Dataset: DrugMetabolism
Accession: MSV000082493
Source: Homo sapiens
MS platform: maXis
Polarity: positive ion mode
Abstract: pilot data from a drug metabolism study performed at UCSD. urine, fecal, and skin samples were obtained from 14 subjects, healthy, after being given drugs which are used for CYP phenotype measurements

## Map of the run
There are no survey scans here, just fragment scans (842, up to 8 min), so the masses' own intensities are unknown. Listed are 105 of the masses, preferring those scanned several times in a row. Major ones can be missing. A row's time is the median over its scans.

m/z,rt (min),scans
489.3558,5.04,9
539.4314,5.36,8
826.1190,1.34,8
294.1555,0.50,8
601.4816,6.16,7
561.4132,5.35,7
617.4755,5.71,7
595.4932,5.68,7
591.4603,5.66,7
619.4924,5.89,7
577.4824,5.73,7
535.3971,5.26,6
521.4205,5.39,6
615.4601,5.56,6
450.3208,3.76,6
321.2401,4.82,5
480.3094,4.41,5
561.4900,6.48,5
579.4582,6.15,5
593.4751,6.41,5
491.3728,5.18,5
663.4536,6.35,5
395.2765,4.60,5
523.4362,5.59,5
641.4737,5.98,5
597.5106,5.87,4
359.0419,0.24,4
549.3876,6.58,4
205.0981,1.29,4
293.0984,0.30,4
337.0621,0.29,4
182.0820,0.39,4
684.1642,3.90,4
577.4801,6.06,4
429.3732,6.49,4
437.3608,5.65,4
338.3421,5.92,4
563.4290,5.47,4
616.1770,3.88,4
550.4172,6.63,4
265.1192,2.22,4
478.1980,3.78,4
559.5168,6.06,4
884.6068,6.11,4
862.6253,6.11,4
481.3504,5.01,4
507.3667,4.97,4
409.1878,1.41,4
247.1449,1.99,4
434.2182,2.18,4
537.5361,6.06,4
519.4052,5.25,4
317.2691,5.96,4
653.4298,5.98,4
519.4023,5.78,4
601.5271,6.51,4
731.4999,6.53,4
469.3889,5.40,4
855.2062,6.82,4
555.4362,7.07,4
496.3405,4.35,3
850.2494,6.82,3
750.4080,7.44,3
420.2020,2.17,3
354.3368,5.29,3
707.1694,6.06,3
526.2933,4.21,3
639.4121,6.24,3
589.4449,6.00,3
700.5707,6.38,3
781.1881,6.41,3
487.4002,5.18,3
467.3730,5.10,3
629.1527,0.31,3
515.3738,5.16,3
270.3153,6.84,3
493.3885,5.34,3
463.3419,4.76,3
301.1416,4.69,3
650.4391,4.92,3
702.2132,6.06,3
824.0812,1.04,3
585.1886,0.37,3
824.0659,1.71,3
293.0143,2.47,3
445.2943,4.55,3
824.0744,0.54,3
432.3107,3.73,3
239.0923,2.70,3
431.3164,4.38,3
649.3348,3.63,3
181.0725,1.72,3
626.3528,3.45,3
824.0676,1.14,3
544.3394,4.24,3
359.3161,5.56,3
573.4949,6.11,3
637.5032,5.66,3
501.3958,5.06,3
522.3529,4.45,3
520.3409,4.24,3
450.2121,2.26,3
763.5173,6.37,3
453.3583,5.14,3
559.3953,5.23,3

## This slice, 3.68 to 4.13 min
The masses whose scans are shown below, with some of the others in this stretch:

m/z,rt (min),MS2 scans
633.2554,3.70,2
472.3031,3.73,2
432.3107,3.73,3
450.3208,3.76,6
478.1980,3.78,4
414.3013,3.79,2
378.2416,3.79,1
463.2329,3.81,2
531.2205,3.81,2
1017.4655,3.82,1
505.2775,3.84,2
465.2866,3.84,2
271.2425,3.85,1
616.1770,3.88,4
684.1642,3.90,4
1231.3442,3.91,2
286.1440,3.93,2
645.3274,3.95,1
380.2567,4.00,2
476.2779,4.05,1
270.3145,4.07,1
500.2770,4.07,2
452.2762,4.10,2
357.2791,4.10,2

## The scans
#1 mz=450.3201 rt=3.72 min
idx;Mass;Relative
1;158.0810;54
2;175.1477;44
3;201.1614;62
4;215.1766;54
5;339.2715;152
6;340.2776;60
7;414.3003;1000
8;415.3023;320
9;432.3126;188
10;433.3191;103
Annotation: [M+H]+ of C26H43NO5: Glycoursodeoxycholic acid, CC(CCC(=O)NCC(=O)O)C1CCC2C3C(O)CC4CC(O)CCC4(C)C3CCC12C, or an isomer much like it. Class: Steroids and steroid derivatives.
Annotated peaks:
- 433.3191 = C26H43NO4+•
- 432.3126 = C26H42NO4+ loss of H2O
- 414.3003 = C26H40NO3+ loss of 2 H2O
- 339.2715 = C24H35O+
- 158.0810 = C7H12NO3+

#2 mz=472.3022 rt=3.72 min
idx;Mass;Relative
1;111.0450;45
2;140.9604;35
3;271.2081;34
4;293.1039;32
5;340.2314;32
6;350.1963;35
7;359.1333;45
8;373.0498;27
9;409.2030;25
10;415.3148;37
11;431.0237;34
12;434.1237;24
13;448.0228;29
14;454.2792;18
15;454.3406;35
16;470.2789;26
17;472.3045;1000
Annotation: Comes out with scan 1, and the two masses fit one molecule, C26H43NO5, as [M+H]+ there and [M+Na]+ here. That would make the ion C26H43NNaO5+.

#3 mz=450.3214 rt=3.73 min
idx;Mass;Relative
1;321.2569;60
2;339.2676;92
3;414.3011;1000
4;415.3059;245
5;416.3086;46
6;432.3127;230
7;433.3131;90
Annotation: Tentatively glycodeoxycholic acid, CC(CCC(=O)NCC(=O)O)C1CCC2C3CCC4CC(O)CCC4(C)C3CC(O)C12C (C26H43NO5, [M+H]+). This scan alone may not settle the call.
Possible structures for C26H43NO5 [M+H]+ (probability):
- 52% glycodeoxycholic acid, CC(CCC(=O)NCC(=O)O)C1CCC2C3CCC4CC(O)CCC4(C)C3CC(O)C12C
- 9% Glycohyodeoxycholic acid, CC(CCC(=O)NCC(=O)O)C1CCC2C3CC(O)C4CC(O)CCC4(C)C3CCC12C
- 39% other
Annotated peaks:
- 432.3127 = C26H42NO4+ loss of H2O
- 414.3011 = C26H40NO3+ loss of 2 H2O
- 339.2676 = C24H35O+

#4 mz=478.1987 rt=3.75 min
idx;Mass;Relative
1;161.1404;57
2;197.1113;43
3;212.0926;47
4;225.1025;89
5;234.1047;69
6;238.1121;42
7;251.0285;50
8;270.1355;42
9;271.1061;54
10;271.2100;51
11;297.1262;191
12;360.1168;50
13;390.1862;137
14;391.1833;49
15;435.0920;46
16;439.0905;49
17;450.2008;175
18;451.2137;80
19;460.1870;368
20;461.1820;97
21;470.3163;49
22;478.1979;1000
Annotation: Tentative composition C26H28N3O6+. This scan alone may not settle the call.
Annotated peaks:
- 478.1979 = precursor
- 460.1870 = C26H26N3O5+ loss of H2O
- 390.1862 = C25H26O4+•
- 360.1168 = C24H14N3O+
- 297.1262 = C17H17N2O3+ loss of C9H11NO3
- 271.1061 = C12H17NO6+•
- 270.1355 = C13H20NO5+
- 238.1121 = C15H14N2O+•
- 234.1047 = C15H12N3+
- 225.1025 = C14H13N2O+
- 212.0926 = C10H14NO4+

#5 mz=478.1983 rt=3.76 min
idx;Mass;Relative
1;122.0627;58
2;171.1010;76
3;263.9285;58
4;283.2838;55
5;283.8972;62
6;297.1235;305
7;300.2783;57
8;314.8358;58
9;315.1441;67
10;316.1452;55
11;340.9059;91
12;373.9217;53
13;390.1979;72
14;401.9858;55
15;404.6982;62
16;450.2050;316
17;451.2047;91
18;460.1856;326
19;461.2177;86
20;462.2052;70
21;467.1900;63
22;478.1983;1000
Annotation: Tentative composition C26H28N3O6+.

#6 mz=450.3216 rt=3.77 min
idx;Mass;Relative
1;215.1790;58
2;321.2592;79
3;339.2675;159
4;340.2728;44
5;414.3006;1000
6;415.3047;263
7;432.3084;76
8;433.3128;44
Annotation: Ion C26H44NO5+, likely [M+H]+ of C26H43NO5; structure open. Class: Steroids and steroid derivatives. This scan alone may not settle the call.
Possible structures for C26H43NO5 [M+H]+ (probability):
- 24% glycodeoxycholic acid, CC(CCC(=O)NCC(=O)O)C1CCC2C3CCC4CC(O)CCC4(C)C3CC(O)C12C
- 10% Glycohyodeoxycholic acid, CC(CCC(=O)NCC(=O)O)C1CCC2C3CC(O)C4CC(O)CCC4(C)C3CCC12C
- 66% other
Annotated peaks:
- 414.3006 = C26H40NO3+ loss of 2 H2O
- 321.2592 = C24H33+
- 215.1790 = C16H23+

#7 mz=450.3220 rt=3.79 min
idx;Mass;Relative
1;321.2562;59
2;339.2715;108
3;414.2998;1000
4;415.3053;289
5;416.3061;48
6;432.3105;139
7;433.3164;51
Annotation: Glycoursodeoxycholic acid, C26H43NO5, [M+H]+, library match (level 2). SMILES C1CC(O)CC2CC(O)C3C(CCC4(C)C(C(C)CCC(=O)NCC(=O)O)CCC34)C12C The isomer Glycohyodeoxycholic acid (CC(CCC(=O)NCC(=O)O)C1CCC2C3CC(O)C4CC(O)CCC4(C)C3CCC12C) fits about as well.
Annotated peaks:
- 432.3105 = C26H42NO4+ loss of H2O
- 414.2998 = C26H40NO3+ loss of 2 H2O
- 339.2715 = C24H35O+

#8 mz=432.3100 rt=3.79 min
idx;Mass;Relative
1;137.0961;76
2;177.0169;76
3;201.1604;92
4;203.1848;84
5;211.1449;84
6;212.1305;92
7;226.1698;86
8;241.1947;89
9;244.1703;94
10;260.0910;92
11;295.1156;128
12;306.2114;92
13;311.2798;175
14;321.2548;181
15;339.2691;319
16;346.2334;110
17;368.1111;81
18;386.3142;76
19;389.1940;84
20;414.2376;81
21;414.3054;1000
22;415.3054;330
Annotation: Elutes with scan 1, and the two masses fit one molecule, C26H43NO5, as [M+H]+ there and [M+H-H2O]+ here. That would make the ion C26H42NO4+.

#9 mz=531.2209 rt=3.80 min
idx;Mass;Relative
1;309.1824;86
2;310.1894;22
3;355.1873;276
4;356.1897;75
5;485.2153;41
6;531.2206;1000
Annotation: Tentative composition C26H36NaO10+. This scan alone may not settle the call.

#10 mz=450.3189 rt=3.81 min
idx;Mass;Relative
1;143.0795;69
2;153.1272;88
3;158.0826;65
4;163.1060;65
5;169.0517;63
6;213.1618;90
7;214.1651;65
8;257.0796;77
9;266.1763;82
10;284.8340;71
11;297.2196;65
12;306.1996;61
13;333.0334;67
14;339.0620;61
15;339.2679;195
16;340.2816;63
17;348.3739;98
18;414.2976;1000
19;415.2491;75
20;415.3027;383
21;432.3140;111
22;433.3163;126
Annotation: Tentative composition C26H44NO5+.

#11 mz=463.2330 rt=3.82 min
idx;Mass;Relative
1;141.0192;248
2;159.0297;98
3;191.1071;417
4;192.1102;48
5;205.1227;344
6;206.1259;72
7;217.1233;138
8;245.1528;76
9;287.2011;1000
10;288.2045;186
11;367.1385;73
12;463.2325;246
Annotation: Composition C25H35O8+; not identified further.
Annotated peaks:
- 463.2325 = precursor
- 367.1385 = C18H23O8+ loss of C7H12
- 287.2011 = C19H27O2+ loss of C6H8O6
- 217.1233 = C14H17O2+
- 205.1227 = C13H17O2+
- 191.1071 = C12H15O2+
- 159.0297 = C6H7O5+
- 141.0192 = C6H5O4+

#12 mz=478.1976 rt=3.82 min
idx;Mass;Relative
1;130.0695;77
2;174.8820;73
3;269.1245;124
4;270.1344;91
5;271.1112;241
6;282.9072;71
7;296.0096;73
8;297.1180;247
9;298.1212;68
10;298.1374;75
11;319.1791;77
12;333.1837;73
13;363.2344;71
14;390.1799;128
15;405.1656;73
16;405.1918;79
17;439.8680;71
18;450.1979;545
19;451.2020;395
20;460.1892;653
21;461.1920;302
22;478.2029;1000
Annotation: Tentative composition C26H28N3O6+.

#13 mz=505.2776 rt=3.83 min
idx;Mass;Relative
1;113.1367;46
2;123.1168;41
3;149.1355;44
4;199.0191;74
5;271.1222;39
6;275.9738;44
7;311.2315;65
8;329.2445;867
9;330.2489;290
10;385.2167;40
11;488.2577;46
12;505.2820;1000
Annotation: Ion C26H42NaO8+, likely [M+Na]+ of C26H42O8; structure open. This scan alone may not settle the call.
Annotated peaks:
- 505.2820 = precursor
- 329.2445 = C20H34NaO2+ loss of C6H8O6
- 123.1168 = C9H15+

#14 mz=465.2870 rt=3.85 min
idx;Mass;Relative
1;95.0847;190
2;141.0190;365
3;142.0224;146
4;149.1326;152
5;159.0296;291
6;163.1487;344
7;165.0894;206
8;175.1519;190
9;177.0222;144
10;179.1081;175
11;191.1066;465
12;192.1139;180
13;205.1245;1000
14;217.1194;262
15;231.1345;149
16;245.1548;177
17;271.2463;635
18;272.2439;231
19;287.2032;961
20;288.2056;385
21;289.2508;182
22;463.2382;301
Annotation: Tentative composition C26H41O7+. This scan alone may not settle the call.

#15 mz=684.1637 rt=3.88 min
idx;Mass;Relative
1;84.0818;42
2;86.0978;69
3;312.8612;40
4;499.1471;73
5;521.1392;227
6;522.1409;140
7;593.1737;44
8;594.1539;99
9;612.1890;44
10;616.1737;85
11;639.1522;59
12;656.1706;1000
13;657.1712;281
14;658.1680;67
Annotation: Precursor loses CO to 656.1706. By mass alone: 86.0978 C5H12N+.

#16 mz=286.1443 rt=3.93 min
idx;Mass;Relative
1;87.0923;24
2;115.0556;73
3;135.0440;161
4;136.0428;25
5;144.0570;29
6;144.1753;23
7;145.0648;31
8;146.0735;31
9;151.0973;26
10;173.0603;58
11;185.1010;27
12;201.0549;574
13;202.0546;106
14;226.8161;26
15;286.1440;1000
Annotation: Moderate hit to Piperine, O=C(C=CC=Cc1ccc2c(c1)OCO2)N1CCCCC1; C17H19NO3 as [M+H]+. The formula is firmer than the structure. (Alkaloids and derivatives).
Annotated peaks:
- 286.1440 = precursor
- 201.0549 = C12H9O3+ loss of C5H11N
- 173.0603 = C11H9O2+ loss of C6H11NO
- 135.0440 = C8H7O2+ loss of C9H13NO
- 115.0556 = C9H7+ loss of C8H13NO3

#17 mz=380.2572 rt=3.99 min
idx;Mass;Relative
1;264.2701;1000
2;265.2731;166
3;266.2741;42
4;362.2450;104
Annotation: Likely the lipid SPBP 18:1;O2 (C18H38NO5P, [M+H]+). Much of the strong signal is not assigned to this ion.

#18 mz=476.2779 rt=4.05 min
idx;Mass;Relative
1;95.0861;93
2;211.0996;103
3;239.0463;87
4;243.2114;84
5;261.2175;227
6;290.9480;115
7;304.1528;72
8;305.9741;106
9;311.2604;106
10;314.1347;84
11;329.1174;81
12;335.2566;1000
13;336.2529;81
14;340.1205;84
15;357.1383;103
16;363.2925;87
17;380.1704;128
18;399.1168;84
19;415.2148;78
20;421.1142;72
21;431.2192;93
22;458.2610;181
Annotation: lysophosphatidylethanolamine; LPE 18:3; C23H42NO7P; [M+H]+.
Annotated peaks:
- 431.2192 = C21H36O7P+ loss of C2H7N
- 311.2604 = C19H35O3+ loss of C4H8NO4P
- 304.1528 = C10H27NO7P+ loss of C13H16
- 243.2114 = C18H27+
- 239.0463 = C11H12O4P+
- 211.0996 = C14H13NO+•
- 95.0861 = C7H11+

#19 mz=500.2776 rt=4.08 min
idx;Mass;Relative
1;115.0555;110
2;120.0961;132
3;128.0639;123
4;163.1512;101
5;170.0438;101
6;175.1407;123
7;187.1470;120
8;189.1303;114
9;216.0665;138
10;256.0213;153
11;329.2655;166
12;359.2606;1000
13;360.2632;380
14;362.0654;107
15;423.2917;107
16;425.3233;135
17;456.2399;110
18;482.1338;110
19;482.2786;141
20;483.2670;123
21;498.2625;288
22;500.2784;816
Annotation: lysophosphatidylethanolamine; LPE 20:5; C25H42NO7P; [M+H]+.
Annotated peaks:
- 500.2784 = precursor
- 359.2606 = C23H35O3+ loss of C2H8NO4P
- 216.0665 = C12H10NO3+
- 115.0555 = C9H7+

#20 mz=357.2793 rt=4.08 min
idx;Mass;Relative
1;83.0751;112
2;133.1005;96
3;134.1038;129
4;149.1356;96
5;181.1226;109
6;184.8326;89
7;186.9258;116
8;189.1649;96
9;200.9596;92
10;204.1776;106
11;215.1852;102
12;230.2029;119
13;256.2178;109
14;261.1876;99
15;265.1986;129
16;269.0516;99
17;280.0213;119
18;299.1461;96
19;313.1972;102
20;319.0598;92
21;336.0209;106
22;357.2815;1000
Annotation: Tentative composition C24H37O2+. This scan alone may not settle the call.

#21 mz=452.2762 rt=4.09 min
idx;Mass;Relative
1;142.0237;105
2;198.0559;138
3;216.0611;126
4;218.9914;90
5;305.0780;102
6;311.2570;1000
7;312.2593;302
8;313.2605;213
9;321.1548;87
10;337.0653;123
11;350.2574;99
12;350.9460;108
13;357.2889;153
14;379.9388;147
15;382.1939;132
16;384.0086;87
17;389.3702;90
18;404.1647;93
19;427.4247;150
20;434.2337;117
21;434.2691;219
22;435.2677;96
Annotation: lysophosphatidylethanolamine; LPE 16:1; C21H42NO7P; [M+H]+.
Annotated peaks:
- 434.2691 = C21H41NO6P+ loss of H2O

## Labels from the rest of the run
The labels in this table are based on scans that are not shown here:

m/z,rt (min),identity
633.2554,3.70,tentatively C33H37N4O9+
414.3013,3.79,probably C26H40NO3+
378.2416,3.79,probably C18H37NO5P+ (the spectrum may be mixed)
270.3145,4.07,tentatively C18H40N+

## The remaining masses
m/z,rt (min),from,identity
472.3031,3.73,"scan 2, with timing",probably [M+Na]+ of the molecule that gives 450.3208 (Glycoursodeoxycholic acid or an isomer)
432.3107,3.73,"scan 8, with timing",probably [M+H-H2O]+ of the molecule that gives 450.3208 (Glycoursodeoxycholic acid or an isomer)
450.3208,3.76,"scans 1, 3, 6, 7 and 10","Glycoursodeoxycholic acid or an isomer, C26H43NO5 [M+H]+"
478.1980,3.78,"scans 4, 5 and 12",tentatively C26H28N3O6+
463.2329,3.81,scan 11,C25H35O8+
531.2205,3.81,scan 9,tentatively C26H36NaO10+
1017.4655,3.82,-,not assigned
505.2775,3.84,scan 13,probably C26H42O8 [M+Na]+
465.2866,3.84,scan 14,tentatively C26H41O7+
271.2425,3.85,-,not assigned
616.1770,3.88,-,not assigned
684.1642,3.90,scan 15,not assigned
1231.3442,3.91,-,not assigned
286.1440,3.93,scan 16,"tentatively Piperine or an isomer, C17H19NO3 [M+H]+"
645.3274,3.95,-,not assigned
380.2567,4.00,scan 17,"likely SPBP 18:1;O2, C18H38NO5P [M+H]+ (the spectrum may be mixed)"
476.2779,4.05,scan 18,"LPE 18:3, C23H42NO7P [M+H]+"
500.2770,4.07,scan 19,"LPE 20:5, C25H42NO7P [M+H]+"
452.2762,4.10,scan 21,"LPE 16:1, C21H42NO7P [M+H]+"
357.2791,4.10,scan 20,tentatively C24H37O2+

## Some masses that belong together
- At 3.76 min, 3 masses probably come from one molecule, Glycoursodeoxycholic acid or an isomer (C26H43NO5): 450.3208 [M+H]+, 472.3031 [M+Na]+ and 432.3107 [M+H-H2O]+.